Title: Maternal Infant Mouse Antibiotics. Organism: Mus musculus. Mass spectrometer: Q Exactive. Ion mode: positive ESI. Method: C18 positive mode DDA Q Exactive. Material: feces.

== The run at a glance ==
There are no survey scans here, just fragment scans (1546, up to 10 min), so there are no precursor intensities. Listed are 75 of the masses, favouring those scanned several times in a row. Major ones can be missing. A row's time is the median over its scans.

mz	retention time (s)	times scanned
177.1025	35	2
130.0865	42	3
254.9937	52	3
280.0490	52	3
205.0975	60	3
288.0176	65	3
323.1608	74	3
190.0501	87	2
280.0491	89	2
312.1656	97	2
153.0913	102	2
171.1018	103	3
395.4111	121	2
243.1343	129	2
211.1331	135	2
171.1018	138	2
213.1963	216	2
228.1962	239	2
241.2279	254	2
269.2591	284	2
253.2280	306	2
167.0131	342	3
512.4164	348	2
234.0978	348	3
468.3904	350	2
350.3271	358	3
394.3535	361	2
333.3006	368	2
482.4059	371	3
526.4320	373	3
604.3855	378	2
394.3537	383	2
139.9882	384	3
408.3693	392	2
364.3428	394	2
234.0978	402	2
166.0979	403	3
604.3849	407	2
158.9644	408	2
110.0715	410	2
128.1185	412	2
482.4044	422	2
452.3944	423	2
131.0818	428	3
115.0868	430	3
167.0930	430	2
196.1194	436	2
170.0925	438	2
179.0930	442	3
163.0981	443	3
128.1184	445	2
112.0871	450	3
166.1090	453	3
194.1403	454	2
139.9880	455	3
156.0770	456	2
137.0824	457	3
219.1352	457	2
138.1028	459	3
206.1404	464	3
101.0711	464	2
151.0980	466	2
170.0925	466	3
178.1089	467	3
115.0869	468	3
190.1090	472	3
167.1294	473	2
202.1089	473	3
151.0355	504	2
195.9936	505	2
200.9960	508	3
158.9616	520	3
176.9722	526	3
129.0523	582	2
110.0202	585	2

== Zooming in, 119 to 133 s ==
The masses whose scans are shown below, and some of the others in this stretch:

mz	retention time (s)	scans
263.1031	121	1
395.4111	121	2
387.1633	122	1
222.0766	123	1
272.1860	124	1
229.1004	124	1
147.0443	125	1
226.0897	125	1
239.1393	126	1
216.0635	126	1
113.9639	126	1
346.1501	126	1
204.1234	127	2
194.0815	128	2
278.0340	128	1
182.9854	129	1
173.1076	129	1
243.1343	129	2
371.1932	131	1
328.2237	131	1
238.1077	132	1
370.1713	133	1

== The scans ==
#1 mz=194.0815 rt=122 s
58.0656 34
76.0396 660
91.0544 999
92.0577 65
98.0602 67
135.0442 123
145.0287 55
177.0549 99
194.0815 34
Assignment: Composition C10H12NO3+; not identified further. Likely class: Carboxylic acids and derivatives.
Assigned peaks:
- 194.0815: C10H12NO3+ (precursor)
- 177.0549: C10H9O3+
- 145.0287: C9H5O2+
- 135.0442: C8H7O2+
- 98.0602: C5H8NO+
- 91.0544: C7H7+
- 76.0396: C2H6NO2+

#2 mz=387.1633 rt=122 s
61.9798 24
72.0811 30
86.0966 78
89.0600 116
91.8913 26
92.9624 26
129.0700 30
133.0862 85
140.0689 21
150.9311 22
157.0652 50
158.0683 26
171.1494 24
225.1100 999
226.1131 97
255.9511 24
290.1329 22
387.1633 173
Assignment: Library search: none. No confident formula. Neutral losses: C6H10O5 to 225.1100. Small ions: 133.0862 C6H13O3+, 89.0600 C4H9O2+, 86.0966 C5H12N+.

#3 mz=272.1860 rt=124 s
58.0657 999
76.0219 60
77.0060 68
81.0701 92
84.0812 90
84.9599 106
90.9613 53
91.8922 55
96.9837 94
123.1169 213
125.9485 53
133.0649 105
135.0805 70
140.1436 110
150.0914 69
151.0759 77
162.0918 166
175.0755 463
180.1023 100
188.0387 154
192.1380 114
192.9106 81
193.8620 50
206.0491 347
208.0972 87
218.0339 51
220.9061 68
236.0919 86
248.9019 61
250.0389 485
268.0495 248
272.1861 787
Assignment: Ion C14H26NO4+, likely [M+H]+ of C14H25NO4; structure open.

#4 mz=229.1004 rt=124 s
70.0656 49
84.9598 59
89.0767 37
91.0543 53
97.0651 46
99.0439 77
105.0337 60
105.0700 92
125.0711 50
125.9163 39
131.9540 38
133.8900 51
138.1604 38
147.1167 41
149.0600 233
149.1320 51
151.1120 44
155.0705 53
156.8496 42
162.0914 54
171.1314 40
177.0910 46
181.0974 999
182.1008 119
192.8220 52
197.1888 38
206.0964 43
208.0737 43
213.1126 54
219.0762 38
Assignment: Best ion formula, uncertain: C10H17N2O2S+. The call may need more than this one scan.
Assigned peaks:
- 181.0974: C9H13N2O2+
- 162.0914: C10H12NO+
- 151.1120: C10H15O+
- 149.0600: C9H9O2+
- 125.0711: C6H9N2O+
- 105.0700: C8H9+
- 105.0337: C7H5O+
- 99.0439: C5H7O2+
- 97.0651: C6H9O+
- 91.0543: C7H7+
- 70.0656: C4H8N+

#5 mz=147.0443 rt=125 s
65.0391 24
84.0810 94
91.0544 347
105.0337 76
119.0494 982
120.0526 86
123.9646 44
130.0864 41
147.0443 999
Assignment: Composition C9H7O2+; not identified further. Possibly formed in the source.
Assigned peaks:
- 147.0443: C9H7O2+ (precursor)
- 119.0494: C8H7O+
- 105.0337: C7H5O+
- 91.0544: C7H7+

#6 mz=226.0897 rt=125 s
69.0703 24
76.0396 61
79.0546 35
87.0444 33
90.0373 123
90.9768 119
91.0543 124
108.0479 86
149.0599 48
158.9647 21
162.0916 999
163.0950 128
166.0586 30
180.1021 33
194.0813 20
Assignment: Ion C11H16NO2S+, likely [M+H]+ of C11H15NO2S; structure open. Likely class: Benzene and substituted derivatives.
Assigned peaks:
- 162.0916: C10H12NO+
- 149.0599: C9H9O2+
- 108.0479: C3H10NOS+
- 91.0543: C7H7+
- 90.0373: C3H8NS+
- 76.0396: C2H6NO2+
Structure candidates for C11H15NO2S [M+H]+, most likely first:
- CS(=O)CCNC(=O)Cc1ccccc1 (in silico) (20%)
- something else (80%)

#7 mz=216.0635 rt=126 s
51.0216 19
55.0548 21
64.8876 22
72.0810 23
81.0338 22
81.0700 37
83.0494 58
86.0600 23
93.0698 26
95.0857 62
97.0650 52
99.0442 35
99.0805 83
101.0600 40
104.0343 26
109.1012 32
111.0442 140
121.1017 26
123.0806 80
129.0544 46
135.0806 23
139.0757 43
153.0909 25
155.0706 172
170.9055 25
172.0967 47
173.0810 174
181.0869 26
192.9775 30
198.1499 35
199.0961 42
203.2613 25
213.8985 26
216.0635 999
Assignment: Best ion formula, uncertain: C10H11NNaO3+.
Assigned peaks:
- 216.0635: C10H11NNaO3+ (precursor)
- 139.0757: C8H11O2+
- 135.0806: C9H11O+
- 129.0544: C6H9O3+
- 123.0806: C8H11O+
- 111.0442: C6H7O2+
- 104.0343: C3H6NO3+
- 101.0600: C5H9O2+
- 99.0442: C5H7O2+
- 97.0650: C6H9O+
- 95.0857: C7H11+
- 93.0698: C7H9+
- 86.0600: C4H8NO+
- 83.0494: C5H7O+
- 81.0700: C6H9+
- 81.0338: C5H5O+
- 55.0548: C4H7+

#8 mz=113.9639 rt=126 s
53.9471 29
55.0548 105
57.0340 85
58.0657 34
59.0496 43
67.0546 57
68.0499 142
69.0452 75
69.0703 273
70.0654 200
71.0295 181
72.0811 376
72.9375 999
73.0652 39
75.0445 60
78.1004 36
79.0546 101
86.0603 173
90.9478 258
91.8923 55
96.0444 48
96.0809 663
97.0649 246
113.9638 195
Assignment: Likely iron adduct ion: FeC2H4NO+. A better scan would help confirm this.

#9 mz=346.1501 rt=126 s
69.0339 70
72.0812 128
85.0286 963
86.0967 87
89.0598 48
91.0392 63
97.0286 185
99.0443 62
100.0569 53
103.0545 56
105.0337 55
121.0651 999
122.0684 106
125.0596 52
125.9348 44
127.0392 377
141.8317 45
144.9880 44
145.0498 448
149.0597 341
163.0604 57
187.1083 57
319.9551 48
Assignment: Ion C15H24NO8+, likely [M+NH4]+ of C15H20O8; structure open.
Assigned peaks:
- 163.0604: C6H11O5+
- 149.0597: C9H9O2+
- 145.0498: C6H9O4+
- 127.0392: C6H7O3+
- 125.0596: C7H9O2+
- 121.0651: C8H9O+
- 105.0337: C7H5O+
- 103.0545: C8H7+
- 99.0443: C5H7O2+
- 97.0286: C5H5O2+
- 91.0392: C3H7O3+
- 89.0598: C4H9O2+
- 85.0286: C4H5O2+
- 69.0339: C4H5O+
Structure candidates for C15H20O8 [M+NH4]+, most likely first:
- 3-phenyllactyl-glucose, O=C(OC1OC(CO)C(O)C(O)C1O)C(O)Cc1ccccc1 (14%)
- O=C(O)C(Cc1ccccc1)OC1OC(CO)C(O)C(O)C1O (in silico) (6%)
- O=C(O)C(COC1OC(CO)C(O)C(O)C1O)c1ccccc1 (3%)
- something else (77%)

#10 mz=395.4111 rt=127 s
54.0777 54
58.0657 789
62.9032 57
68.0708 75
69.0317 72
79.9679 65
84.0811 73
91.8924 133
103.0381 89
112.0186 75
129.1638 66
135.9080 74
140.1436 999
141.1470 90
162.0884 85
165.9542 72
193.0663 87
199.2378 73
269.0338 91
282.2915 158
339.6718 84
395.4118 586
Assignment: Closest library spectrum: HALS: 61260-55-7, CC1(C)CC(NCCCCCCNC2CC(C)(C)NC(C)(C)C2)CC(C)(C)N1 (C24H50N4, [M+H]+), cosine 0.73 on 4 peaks; too weak to name it. No confident formula. Small ions: 140.1436 C9H18N+, 129.1638 C9H21+, 84.0811 C5H10N+, 58.0657 C3H8N+.

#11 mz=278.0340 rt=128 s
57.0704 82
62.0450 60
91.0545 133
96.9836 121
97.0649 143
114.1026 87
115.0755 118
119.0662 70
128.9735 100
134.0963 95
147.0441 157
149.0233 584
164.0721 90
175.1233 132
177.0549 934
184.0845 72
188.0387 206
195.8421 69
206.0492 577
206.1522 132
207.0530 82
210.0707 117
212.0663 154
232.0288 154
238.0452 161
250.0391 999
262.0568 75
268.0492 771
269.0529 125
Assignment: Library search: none. No confident formula. Neutral losses: CO to 250.0391, CH2O2 to 232.0288. Small ions: 115.0755 C6H11O2+, 97.0649 C6H9O+, 91.0545 C7H7+, 57.0704 C4H9+.

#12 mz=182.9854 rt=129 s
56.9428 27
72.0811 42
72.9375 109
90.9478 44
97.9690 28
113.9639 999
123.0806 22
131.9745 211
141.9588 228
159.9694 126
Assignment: Reads as inorganic or metal-containing ion.

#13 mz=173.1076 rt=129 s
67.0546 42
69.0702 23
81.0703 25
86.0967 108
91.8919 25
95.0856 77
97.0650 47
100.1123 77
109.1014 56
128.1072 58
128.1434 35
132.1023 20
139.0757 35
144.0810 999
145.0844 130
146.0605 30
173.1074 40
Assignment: Composition C11H13N2+; not identified further.
Assigned peaks:
- 173.1074: C11H13N2+ (precursor)
- 144.0810: C10H10N+
- 95.0856: C7H11+
- 67.0546: C5H7+

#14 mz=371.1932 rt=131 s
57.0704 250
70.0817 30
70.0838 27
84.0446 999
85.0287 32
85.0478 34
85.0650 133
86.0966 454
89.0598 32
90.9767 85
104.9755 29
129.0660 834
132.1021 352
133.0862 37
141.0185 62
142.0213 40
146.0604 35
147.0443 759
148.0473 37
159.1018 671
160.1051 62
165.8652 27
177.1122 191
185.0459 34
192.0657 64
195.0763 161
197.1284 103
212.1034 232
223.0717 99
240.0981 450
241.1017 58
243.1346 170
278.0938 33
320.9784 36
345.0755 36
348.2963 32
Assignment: Ion C16H27N4O6+, likely [M+H]+ of C16H26N4O6; structure open.
Assigned peaks:
- 243.1346: C11H19N2O4+
- 240.0981: C10H14N3O4+
- 223.0717: C10H11N2O4+
- 212.1034: C9H14N3O3+
- 197.1284: C10H17N2O2+
- 195.0763: C9H11N2O3+
- 192.0657: C10H10NO3+
- 177.1122: C8H17O4+
- 159.1018: C8H15O3+
- 147.0443: C9H7O2+
- 141.0185: C6H5O4+
- 132.1021: C6H14NO2+
- 129.0660: C5H9N2O2+
- 86.0966: C5H12N+
- 85.0650: C5H9O+
- 84.0446: C4H6NO+
- 57.0704: C4H9+
Structure candidates for C16H26N4O6 [M+H]+, most likely first:
- CC(C)CC(NC(=O)C(CCC(N)=O)NC(=O)C1CCC(=O)N1)C(=O)O (in silico) (9%)
- CCC(C)C(NC(=O)C(CCC(N)=O)NC(=O)C1CCC(=O)N1)C(=O)O (in silico) (3%)
- something else (88%)

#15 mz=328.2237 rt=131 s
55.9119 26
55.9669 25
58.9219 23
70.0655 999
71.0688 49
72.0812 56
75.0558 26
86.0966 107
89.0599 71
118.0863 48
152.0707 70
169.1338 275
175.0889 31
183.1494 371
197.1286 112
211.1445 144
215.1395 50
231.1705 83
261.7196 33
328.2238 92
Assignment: Ion C16H30N3O4+, likely [M+H]+ of C16H29N3O4; structure open.
Assigned peaks:
- 328.2238: C16H30N3O4+ (precursor)
- 231.1705: C11H23N2O3+
- 215.1395: C10H19N2O3+
- 211.1445: C11H19N2O2+
- 197.1286: C10H17N2O2+
- 183.1494: C10H19N2O+
- 169.1338: C9H17N2O+
- 152.0707: C8H10NO2+
- 118.0863: C5H12NO2+
- 86.0966: C5H12N+
- 72.0812: C4H10N+
- 70.0655: C4H8N+
Structure candidates for C16H29N3O4 [M+H]+, most likely first:
- Ile-Pro-Val, CCC(C)C(N)C(=O)N1CCCC1C(=O)NC(C(=O)O)C(C)C (28%)
- Leu-Pro-Val, CC(C)CC(N)C(=O)N1CCCC1C(=O)NC(C(=O)O)C(C)C (10%)
- CCC(C)C(NC(=O)C1CCCN1C(=O)C(N)C(C)C)C(=O)O (3%)
- something else (59%)

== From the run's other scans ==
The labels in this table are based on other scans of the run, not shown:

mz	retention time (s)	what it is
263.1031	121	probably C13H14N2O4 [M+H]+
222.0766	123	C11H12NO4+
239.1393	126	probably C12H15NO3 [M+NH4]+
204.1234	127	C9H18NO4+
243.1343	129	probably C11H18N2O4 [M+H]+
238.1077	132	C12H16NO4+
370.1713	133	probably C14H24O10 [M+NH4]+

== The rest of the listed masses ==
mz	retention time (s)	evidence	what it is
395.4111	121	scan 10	unknown
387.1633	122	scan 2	unknown
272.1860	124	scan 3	probably C14H25NO4 [M+H]+
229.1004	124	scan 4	tentatively C10H17N2O2S+
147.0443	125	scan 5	C9H7O2+
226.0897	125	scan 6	probably C11H15NO2S [M+H]+
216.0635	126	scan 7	tentatively C10H11NNaO3+
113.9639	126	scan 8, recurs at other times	probably an iron adduct ion (perhaps background, or a peak's tail)
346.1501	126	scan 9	probably C15H20O8 [M+NH4]+
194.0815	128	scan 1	C10H12NO3+
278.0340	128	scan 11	unknown
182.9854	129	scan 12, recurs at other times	probably an inorganic or metal-containing ion (perhaps background, or a peak's tail)
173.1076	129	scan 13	C11H13N2+
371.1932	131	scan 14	probably C16H26N4O6 [M+H]+
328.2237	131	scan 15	probably C16H29N3O4 [M+H]+